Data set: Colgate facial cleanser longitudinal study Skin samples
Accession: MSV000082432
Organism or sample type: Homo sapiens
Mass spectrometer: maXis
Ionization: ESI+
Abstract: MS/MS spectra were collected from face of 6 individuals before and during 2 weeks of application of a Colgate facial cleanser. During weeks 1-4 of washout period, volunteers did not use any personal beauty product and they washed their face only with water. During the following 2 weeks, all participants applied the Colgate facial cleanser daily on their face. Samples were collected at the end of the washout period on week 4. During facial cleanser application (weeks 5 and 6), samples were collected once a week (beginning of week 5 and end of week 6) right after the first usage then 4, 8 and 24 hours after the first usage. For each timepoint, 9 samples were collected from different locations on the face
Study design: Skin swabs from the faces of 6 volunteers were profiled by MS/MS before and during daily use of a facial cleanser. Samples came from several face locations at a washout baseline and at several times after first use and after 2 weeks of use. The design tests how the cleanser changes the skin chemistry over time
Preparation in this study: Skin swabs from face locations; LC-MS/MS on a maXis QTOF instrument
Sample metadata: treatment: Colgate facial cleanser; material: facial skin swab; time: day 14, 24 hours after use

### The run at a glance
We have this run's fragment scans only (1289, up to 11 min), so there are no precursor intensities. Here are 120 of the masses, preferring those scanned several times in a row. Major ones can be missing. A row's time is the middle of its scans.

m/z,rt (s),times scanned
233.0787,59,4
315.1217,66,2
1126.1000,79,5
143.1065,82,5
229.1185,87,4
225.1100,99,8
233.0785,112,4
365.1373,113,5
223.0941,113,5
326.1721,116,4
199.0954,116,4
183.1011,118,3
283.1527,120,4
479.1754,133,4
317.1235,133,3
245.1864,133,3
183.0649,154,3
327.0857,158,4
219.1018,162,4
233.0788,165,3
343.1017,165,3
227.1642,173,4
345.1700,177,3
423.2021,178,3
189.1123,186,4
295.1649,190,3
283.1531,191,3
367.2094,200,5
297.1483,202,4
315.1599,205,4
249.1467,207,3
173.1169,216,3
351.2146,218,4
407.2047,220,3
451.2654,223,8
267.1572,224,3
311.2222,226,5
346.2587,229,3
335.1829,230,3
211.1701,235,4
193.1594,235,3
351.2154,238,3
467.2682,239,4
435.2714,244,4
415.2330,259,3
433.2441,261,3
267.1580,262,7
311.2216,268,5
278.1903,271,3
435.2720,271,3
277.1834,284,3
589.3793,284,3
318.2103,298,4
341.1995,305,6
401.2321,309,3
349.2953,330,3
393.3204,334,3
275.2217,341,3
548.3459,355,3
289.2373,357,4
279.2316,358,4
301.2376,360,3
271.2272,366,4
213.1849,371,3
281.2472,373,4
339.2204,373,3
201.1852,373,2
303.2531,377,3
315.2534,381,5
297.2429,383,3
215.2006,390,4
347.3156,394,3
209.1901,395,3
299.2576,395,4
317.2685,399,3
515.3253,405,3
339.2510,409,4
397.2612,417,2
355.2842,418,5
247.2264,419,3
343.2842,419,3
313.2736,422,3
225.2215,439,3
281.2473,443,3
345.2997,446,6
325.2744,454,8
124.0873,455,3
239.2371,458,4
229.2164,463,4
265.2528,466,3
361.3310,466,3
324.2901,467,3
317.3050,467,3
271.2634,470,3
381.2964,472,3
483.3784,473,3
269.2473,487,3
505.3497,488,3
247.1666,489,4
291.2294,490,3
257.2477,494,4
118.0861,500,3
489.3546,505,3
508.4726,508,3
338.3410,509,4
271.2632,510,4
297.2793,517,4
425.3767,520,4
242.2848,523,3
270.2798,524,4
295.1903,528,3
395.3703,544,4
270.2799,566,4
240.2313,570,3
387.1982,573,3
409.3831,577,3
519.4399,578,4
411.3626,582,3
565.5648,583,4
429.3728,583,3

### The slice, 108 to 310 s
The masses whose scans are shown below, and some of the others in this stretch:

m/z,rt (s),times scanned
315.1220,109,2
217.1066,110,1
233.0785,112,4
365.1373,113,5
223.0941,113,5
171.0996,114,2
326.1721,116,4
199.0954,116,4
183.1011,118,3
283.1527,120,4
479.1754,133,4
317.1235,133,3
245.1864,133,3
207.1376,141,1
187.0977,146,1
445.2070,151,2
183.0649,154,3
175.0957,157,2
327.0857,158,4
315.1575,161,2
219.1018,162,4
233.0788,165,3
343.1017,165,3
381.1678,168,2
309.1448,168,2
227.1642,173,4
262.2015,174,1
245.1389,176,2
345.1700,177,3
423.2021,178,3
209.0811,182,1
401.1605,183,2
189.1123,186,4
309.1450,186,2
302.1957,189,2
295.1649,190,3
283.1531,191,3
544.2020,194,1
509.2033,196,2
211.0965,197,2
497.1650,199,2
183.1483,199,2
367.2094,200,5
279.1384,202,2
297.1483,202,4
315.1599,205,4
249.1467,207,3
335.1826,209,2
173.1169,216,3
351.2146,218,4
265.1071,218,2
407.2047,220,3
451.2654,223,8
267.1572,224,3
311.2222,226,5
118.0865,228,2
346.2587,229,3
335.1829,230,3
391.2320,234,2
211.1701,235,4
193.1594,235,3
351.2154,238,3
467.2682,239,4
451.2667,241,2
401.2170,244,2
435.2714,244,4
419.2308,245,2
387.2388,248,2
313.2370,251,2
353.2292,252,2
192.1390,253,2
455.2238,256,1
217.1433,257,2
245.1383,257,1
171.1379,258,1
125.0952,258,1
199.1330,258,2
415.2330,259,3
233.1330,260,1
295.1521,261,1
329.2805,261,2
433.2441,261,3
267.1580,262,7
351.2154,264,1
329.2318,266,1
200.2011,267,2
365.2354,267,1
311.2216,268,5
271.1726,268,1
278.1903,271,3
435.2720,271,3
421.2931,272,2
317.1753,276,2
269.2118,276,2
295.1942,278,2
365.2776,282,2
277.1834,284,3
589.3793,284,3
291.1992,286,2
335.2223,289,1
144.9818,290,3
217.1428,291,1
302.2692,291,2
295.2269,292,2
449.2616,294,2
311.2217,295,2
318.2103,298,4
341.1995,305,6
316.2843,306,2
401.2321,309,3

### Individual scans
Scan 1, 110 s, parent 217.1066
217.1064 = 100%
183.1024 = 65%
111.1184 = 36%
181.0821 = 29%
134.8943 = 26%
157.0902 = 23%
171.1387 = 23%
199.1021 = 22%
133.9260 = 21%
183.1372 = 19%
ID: Best ion formula, uncertain: C10H17O5+. Another ion of the same compound would help confirm this.

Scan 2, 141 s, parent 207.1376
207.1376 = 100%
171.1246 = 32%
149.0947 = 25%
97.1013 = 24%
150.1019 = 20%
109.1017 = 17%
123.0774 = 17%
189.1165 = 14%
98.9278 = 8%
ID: Best ion formula, uncertain: C13H19O2+.

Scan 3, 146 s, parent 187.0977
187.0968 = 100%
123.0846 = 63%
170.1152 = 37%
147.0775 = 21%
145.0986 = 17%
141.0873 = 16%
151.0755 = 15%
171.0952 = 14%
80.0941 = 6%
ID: Best ion formula, uncertain: C9H15O4+. This scan alone may not settle the call. Some main peaks are unassigned, so the spectrum may be mixed.

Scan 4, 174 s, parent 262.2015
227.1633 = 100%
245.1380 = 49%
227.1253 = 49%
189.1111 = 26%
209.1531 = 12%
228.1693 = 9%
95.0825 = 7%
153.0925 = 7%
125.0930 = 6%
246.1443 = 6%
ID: Likely formula C13H24O4 ([M+NH4]+, ion C13H28NO4+). Confidence 0.96.
Ranked candidates for C13H24O4 [M+NH4]+: Brassylic acid, O=C(O)CCCCCCCCCCCC(=O)O 18%; none of these 82%
Annotated peaks: 189.1111 = C9H17O4+ (loss of C4H11N); 209.1531 = C13H21O2+ (loss of 2 H2O + NH3); 227.1633 = C13H23O3+ (loss of H2O + NH3)

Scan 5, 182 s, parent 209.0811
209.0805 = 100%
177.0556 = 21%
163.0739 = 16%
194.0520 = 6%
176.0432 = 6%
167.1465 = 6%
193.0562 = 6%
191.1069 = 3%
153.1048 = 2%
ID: Likely formula C11H12O4 ([M+H]+, ion C11H13O4+). Confidence 0.96.
Ranked candidates for C11H12O4 [M+H]+: Methyl ferulate, COC(=O)C=Cc1ccc(O)c(OC)c1 34%; none of these 66%
Annotated peaks: 163.0739 = C10H11O2+ (loss of CH2O2); 177.0556 = C10H9O3+ (loss of CH4O); 209.0805 = C11H13O4+ (precursor)

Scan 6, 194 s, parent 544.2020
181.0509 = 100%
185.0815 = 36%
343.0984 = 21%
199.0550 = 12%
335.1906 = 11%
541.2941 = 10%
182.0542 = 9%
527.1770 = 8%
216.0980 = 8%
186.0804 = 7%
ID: The ion is C24H34NO13+. Confidence 0.98.
Annotated peaks: 185.0815 = C9H13O4+; 527.1770 = C24H31O13+ (loss of NH3)

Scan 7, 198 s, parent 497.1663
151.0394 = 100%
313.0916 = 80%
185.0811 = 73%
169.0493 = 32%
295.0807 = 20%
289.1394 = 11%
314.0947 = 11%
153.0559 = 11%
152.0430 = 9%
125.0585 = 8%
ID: Likely formula C23H28O12 ([M+H]+, ion C23H29O12+). Confidence 0.97.
Ranked candidates for C23H28O12 [M+H]+: COc1cc(C(=O)OCC2OC(Oc3cc(OC)c(OC)c(OC)c3)C(O)C(O)C2O)ccc1O 44%; none of these 56%
Annotated peaks: 125.0585 = C7H9O2+; 151.0394 = C8H7O3+; 169.0493 = C8H9O4+; 185.0811 = C9H13O4+; 295.0807 = C14H15O7+; 313.0916 = C14H17O8+

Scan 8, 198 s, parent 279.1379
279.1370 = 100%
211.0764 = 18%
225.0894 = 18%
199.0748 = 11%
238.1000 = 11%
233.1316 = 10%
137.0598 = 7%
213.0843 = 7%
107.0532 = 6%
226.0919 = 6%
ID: The ion is C19H19O2+. Confidence 0.91.
Annotated peaks: 137.0598 = C8H9O2+; 199.0748 = C13H11O2+ (loss of C6H8); 211.0764 = C14H11O2+ (loss of C5H8); 225.0894 = C15H13O2+ (loss of C4H6); 233.1316 = C18H17+ (loss of CH2O2); 279.1370 = C19H19O2+ (precursor)

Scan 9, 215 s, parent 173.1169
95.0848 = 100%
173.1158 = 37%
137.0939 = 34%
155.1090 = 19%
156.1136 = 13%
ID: Likely formula C9H16O3 ([M+H]+, ion C9H17O3+). Confidence 0.97.
Ranked candidates for C9H16O3 [M+H]+: Hexacyclonate, O=C(O)CC1(CO)CCCCC1 19%; none of these 81%
Annotated peaks: 95.0848 = C7H11+ (loss of C2H6O3); 173.1158 = C9H17O3+ (precursor)

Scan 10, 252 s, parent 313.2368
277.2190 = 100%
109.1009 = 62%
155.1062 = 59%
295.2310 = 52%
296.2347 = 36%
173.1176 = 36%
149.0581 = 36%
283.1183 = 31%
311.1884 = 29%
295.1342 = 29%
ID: Likely formula C18H32O4 ([M+H]+, ion C18H33O4+). Some main peaks are unassigned, so the spectrum may be mixed.

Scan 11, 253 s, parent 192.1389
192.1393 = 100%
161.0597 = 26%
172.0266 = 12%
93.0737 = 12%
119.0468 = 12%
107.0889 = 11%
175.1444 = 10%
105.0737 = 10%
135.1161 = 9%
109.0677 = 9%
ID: The ion is C12H18NO+. This scan alone may not settle the call.

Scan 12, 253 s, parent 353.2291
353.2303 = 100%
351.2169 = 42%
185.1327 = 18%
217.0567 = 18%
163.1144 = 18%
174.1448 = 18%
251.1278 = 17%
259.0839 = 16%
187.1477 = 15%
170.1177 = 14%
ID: Best ion formula, uncertain: C20H33O5+. This scan alone may not settle the call.

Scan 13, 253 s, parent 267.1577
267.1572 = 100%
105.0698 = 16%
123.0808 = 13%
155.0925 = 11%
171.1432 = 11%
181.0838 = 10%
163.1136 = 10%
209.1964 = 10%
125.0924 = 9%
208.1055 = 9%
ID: Best ion formula, uncertain: C15H23O4+.

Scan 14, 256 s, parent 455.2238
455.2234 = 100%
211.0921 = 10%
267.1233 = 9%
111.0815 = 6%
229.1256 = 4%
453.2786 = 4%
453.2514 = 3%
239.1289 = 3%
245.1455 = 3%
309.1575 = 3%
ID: The ion is C21H36NaO9+. Another ion of the same compound would help confirm this.

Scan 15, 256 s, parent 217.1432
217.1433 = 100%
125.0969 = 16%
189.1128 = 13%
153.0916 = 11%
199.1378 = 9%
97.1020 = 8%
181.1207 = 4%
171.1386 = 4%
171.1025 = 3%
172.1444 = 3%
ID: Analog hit: Diethyl azelate | CCOC(=O)CCCCCCCC(=O)OCC | [M+H]+ | delta -28.0313 | -C2H4. That gives C11H20O4 ([M+H]+). The formula is firmer than the structure.
Annotated peaks: 97.1020 = C7H13+; 125.0969 = C8H13O+ (loss of C3H8O3); 153.0916 = C9H13O2+; 171.1025 = C9H15O3+ (loss of C2H6O); 171.1386 = C10H19O2+ (loss of CH2O2); 189.1128 = C9H17O4+ (loss of C2H4); 217.1433 = C11H21O4+ (precursor)

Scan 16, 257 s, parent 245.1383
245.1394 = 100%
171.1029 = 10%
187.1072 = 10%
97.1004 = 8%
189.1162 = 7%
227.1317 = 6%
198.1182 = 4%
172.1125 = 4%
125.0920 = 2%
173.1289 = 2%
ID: Best ion formula, uncertain: C12H21O5+. This scan alone may not settle the call.

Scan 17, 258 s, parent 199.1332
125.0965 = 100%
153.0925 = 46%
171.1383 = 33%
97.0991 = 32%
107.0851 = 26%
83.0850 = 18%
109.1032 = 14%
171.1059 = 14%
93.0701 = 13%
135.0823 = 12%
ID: Appears at about the same time as scan 15, and together they fit one molecule, C11H20O4, as [M+H]+ there and [M+H-H2O]+ here. That would make the ion C11H19O3+.
Annotated peaks: 83.0850 = C6H11+; 93.0701 = C7H9+; 107.0851 = C8H11+ (loss of C3H8O3); 125.0965 = C8H13O+ (loss of C3H6O2); 171.1383 = C10H19O2+ (loss of CO)

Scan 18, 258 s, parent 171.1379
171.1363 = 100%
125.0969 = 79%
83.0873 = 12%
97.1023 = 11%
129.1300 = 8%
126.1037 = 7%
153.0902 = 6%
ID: The ion is C10H19O2+. May be an in-source fragment. Confidence 1.00.
Annotated peaks: 97.1023 = C7H13+ (loss of C3H6O2); 125.0969 = C8H13O+ (loss of C2H6O); 171.1363 = C10H19O2+ (precursor)

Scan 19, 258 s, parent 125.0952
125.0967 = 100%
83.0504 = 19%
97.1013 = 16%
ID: Best ion formula, uncertain: C8H13O+. This scan alone may not settle the call.

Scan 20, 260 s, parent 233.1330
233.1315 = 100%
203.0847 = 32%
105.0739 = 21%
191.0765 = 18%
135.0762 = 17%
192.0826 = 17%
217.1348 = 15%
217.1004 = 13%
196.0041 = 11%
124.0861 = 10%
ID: Best ion formula, uncertain: C18H17+. This scan alone may not settle the call.

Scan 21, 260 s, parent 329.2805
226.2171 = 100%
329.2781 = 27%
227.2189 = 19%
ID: Likely formula C18H36N2O3 ([M+H]+, ion C18H37N2O3+). This scan alone may not settle the call. Confidence 0.75.
Annotated peaks: 226.2171 = C14H28NO+; 329.2781 = C18H37N2O3+ (precursor)

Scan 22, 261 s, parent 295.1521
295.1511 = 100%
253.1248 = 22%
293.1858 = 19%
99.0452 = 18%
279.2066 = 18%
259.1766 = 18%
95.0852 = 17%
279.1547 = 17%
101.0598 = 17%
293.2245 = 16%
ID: Best ion formula, uncertain: C11H23N2O7+. The call may need more than this one scan.

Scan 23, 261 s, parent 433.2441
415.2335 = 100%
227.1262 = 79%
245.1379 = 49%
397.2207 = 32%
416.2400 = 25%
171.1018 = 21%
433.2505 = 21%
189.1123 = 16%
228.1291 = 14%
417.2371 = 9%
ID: Best ion formula, uncertain: C21H37O9+.
Annotated peaks: 171.1018 = C9H15O3+; 189.1123 = C9H17O4+; 227.1262 = C12H19O4+; 245.1379 = C12H21O5+; 397.2207 = C21H33O7+ (loss of 2 H2O); 415.2335 = C21H35O8+ (loss of H2O)

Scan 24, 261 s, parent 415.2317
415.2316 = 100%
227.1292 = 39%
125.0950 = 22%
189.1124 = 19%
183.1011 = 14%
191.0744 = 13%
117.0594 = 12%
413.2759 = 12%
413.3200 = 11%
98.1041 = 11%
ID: The ion is C21H35O8+. Another ion of the same compound would help confirm this.

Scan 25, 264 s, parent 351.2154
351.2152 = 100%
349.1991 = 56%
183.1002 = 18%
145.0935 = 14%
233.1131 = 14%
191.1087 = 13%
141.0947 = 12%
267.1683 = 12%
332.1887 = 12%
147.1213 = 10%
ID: Best ion formula, uncertain: C20H31O5+. This scan alone may not settle the call.

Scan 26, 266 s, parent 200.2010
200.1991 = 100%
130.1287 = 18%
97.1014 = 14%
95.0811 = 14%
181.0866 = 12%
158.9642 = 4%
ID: Best ion formula, uncertain: C12H26NO+.

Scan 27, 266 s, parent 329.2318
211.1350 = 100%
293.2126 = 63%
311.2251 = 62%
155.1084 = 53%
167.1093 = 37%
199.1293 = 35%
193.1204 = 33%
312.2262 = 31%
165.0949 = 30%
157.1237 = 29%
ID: Best ion formula, uncertain: C18H33O5+. Some main peaks are unassigned, so the spectrum may be mixed.

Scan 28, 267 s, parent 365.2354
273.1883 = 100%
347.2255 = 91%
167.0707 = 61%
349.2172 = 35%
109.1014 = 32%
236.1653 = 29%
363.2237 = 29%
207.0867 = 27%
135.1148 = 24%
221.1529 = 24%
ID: Neutral losses: H2O to 347.2255. Low-mass fragments fit 109.1014 C8H13+.

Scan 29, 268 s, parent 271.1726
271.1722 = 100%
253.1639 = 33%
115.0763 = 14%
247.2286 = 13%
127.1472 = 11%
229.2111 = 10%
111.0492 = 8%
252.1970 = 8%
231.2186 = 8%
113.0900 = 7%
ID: Best ion formula, uncertain: C15H27O2S+. Another ion of the same compound would help confirm this.

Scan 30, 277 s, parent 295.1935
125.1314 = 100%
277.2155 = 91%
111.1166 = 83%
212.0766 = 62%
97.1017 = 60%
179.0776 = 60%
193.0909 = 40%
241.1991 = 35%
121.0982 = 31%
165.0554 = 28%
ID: Best ion formula, uncertain: C14H31O4S+. Some main peaks are unassigned, so the spectrum may be mixed.

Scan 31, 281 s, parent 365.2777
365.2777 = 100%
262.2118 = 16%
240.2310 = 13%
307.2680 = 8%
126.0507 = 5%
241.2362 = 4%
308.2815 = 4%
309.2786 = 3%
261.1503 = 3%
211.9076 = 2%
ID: [M+Na]+ of C19H38N2O3; a weak lead is Lauramidopropyl betaine, CCCCCCCCCCCC(=O)NCCC[N+](C)(C)CC(=O)[O-] or something close to it. This scan alone may not settle the call. Confidence 0.57.
Annotated peaks: 240.2310 = C15H30NO+; 262.2118 = C15H29NNaO+; 365.2777 = C19H38N2NaO3+ (precursor)

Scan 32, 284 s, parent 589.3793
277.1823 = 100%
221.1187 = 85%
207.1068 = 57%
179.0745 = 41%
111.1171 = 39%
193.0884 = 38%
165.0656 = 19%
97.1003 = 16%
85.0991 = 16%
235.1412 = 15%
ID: The ion is C28H61O8S2+. Confidence 0.96.
Annotated peaks: 97.1003 = C7H13+; 111.1171 = C8H15+; 179.0745 = C7H15O3S+; 193.0884 = C8H17O3S+; 277.1823 = C14H29O3S+

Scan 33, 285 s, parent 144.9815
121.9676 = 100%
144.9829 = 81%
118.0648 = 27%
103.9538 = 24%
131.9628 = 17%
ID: Likely inorganic or metal-containing ion. Confidence 0.80.

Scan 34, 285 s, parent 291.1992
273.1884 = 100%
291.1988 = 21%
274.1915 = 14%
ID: Likely formula C15H30O3S ([M+H]+, ion C15H31O3S+). Confidence 0.78.
Annotated peaks: 273.1884 = C15H29O2S+ (loss of H2O); 291.1988 = C15H31O3S+ (precursor)

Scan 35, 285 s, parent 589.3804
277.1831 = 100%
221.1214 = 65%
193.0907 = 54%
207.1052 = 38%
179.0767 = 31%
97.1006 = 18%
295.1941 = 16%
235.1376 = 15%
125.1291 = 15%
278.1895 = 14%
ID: The ion is C28H61O8S2+. Confidence 0.96.
Annotated peaks: 97.1006 = C7H13+; 207.1052 = C9H19O3S+; 221.1214 = C10H21O3S+; 235.1376 = C11H23O3S+; 277.1831 = C14H29O3S+; 295.1941 = C14H31O4S+

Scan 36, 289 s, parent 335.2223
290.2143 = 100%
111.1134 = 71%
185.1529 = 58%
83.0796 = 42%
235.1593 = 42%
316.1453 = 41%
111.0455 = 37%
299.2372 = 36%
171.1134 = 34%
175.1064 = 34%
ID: The ion is C20H31O4+. This scan alone may not settle the call. Some main peaks are unassigned, so the spectrum may be mixed.

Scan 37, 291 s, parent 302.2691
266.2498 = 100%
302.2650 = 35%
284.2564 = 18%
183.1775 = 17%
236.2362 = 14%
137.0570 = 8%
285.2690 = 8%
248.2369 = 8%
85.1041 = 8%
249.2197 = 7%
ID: Best ion formula, uncertain: C17H36NO3+.

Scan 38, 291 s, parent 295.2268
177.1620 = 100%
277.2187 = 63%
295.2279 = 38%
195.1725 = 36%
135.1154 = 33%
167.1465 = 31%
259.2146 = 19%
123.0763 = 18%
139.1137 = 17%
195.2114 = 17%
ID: The ion is C18H31O3+.

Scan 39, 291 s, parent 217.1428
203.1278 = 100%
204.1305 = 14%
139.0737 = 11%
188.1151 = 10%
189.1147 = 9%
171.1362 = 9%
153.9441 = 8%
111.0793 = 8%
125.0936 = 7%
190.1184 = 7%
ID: Likely formula C11H20O4 ([M+H]+, ion C11H21O4+). This scan alone may not settle the call. Confidence 0.70.
Ranked candidates for C11H20O4 [M+H]+: Undecanedioic acid, O=C(O)CCCCCCCCCC(=O)O 13%; Dimethyl azelate, COC(=O)CCCCCCCC(=O)OC 9%; 10-Methoxy-10-oxodecanoic acid, COC(=O)CCCCCCCCC(=O)O 6%; none of these 72%
Annotated peaks: 111.0793 = C7H11O+; 203.1278 = C10H19O4+ (loss of CH2)

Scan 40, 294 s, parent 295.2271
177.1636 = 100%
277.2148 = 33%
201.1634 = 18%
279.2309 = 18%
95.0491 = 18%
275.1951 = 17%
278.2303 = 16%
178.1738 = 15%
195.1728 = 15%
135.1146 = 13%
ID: The ion is C18H31O3+. Confidence 0.96.
Annotated peaks: 95.0491 = C6H7O+; 177.1636 = C13H21+; 195.1728 = C13H23O+; 201.1634 = C15H21+; 277.2148 = C18H29O2+ (loss of H2O)

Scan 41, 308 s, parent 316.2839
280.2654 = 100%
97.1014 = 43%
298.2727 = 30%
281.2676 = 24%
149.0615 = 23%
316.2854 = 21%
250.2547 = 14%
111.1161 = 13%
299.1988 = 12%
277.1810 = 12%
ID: The ion is C18H38NO3+. Confidence 0.99.
Annotated peaks: 97.1014 = C7H13+; 111.1161 = C8H15+; 280.2654 = C18H34NO+ (loss of 2 H2O); 298.2727 = C18H36NO2+ (loss of H2O); 316.2854 = C18H38NO3+ (precursor)

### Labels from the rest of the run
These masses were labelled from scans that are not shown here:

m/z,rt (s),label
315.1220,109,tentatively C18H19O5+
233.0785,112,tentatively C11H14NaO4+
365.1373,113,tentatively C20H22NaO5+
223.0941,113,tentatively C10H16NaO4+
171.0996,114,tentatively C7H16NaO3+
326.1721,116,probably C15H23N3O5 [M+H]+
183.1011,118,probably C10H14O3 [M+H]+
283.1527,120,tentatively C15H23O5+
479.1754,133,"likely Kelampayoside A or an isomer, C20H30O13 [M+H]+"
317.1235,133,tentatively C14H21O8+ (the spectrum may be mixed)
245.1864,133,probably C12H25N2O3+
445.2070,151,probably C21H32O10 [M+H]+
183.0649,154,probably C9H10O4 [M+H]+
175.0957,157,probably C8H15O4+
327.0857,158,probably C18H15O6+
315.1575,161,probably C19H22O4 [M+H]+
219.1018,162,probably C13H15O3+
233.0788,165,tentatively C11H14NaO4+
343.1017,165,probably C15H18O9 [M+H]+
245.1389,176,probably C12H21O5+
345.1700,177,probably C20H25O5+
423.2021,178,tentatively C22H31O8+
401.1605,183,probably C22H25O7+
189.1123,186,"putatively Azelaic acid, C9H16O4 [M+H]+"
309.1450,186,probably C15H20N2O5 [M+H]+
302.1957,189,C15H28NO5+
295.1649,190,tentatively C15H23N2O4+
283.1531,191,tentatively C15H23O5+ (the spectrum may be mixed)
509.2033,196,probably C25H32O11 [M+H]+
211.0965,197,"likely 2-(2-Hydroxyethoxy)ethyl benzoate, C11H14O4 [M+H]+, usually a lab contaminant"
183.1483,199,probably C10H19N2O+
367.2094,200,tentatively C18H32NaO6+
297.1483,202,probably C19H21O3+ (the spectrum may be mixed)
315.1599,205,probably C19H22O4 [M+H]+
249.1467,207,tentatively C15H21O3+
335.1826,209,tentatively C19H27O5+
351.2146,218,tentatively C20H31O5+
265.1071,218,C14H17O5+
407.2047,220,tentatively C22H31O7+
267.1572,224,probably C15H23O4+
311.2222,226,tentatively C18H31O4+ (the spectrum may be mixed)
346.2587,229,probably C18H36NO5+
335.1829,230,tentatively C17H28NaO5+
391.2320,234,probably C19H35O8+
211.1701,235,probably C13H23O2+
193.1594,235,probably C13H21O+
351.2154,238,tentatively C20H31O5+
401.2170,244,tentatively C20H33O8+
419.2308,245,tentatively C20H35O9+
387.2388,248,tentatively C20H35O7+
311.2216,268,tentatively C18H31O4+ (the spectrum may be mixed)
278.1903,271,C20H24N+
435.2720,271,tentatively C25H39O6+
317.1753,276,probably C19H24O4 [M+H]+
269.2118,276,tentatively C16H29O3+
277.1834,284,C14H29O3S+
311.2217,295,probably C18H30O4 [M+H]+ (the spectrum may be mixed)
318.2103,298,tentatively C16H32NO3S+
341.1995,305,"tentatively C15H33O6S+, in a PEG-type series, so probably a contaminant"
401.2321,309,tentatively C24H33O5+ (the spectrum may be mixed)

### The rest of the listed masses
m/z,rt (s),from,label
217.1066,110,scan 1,tentatively C10H17O5+
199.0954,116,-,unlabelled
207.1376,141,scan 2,tentatively C13H19O2+
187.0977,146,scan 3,tentatively C9H15O4+ (the spectrum may be mixed)
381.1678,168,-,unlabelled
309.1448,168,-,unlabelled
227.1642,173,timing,probably [M+H-H2O]+ of the molecule that gives 262.2015 (C13H24O4)
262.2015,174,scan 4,probably C13H24O4 [M+NH4]+
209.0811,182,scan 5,probably C11H12O4 [M+H]+
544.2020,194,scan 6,C24H34NO13+
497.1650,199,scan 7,probably C23H28O12 [M+H]+
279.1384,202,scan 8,C19H19O2+
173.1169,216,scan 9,probably C9H16O3 [M+H]+
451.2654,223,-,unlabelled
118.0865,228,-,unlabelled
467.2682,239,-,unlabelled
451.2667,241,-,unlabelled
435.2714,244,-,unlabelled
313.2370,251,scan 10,probably C18H32O4 [M+H]+ (the spectrum may be mixed)
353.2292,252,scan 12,tentatively C20H33O5+
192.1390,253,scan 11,probably C12H18NO+
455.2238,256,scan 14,probably C21H36NaO9+
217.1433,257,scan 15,probably C11H20O4 [M+H]+
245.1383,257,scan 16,tentatively C12H21O5+
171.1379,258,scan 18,C10H19O2+
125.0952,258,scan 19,tentatively C8H13O+
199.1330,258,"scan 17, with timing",probably [M+H-H2O]+ of the molecule that gives 217.1433 (C11H20O4)
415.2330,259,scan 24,probably C21H35O8+
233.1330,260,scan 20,tentatively C18H17+
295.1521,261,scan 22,tentatively C11H23N2O7+
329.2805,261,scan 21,probably C18H36N2O3 [M+H]+
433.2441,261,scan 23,tentatively C21H37O9+
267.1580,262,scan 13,tentatively C15H23O4+
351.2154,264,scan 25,tentatively C20H31O5+
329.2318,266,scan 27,tentatively C18H33O5+ (the spectrum may be mixed)
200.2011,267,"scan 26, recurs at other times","tentatively C12H26NO+ (perhaps background, or a peak's tail)"
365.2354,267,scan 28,unlabelled
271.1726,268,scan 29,tentatively C15H27O2S+
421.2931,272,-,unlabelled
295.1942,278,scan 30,tentatively C14H31O4S+ (the spectrum may be mixed)
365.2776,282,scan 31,"tentatively Lauramidopropyl betaine or an isomer, C19H38N2O3 [M+Na]+, usually a lab contaminant"
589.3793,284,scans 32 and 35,C28H61O8S2+
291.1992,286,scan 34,probably C15H30O3S [M+H]+
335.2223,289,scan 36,probably C20H31O4+ (the spectrum may be mixed)
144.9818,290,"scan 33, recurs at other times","probably an inorganic or metal-containing ion (perhaps background, or a peak's tail)"
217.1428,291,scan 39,probably C11H20O4 [M+H]+
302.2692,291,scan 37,tentatively C17H36NO3+
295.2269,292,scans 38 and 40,probably C18H31O3+
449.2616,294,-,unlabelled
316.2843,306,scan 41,C18H38NO3+

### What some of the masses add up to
- At 174 s, 2 masses probably come from one molecule, C13H24O4: 262.2015 [M+NH4]+ and 227.1642 [M+H-H2O]+.
- At 257 s, 2 masses probably come from one molecule, C11H20O4: 217.1433 [M+H]+ and 199.1330 [M+H-H2O]+.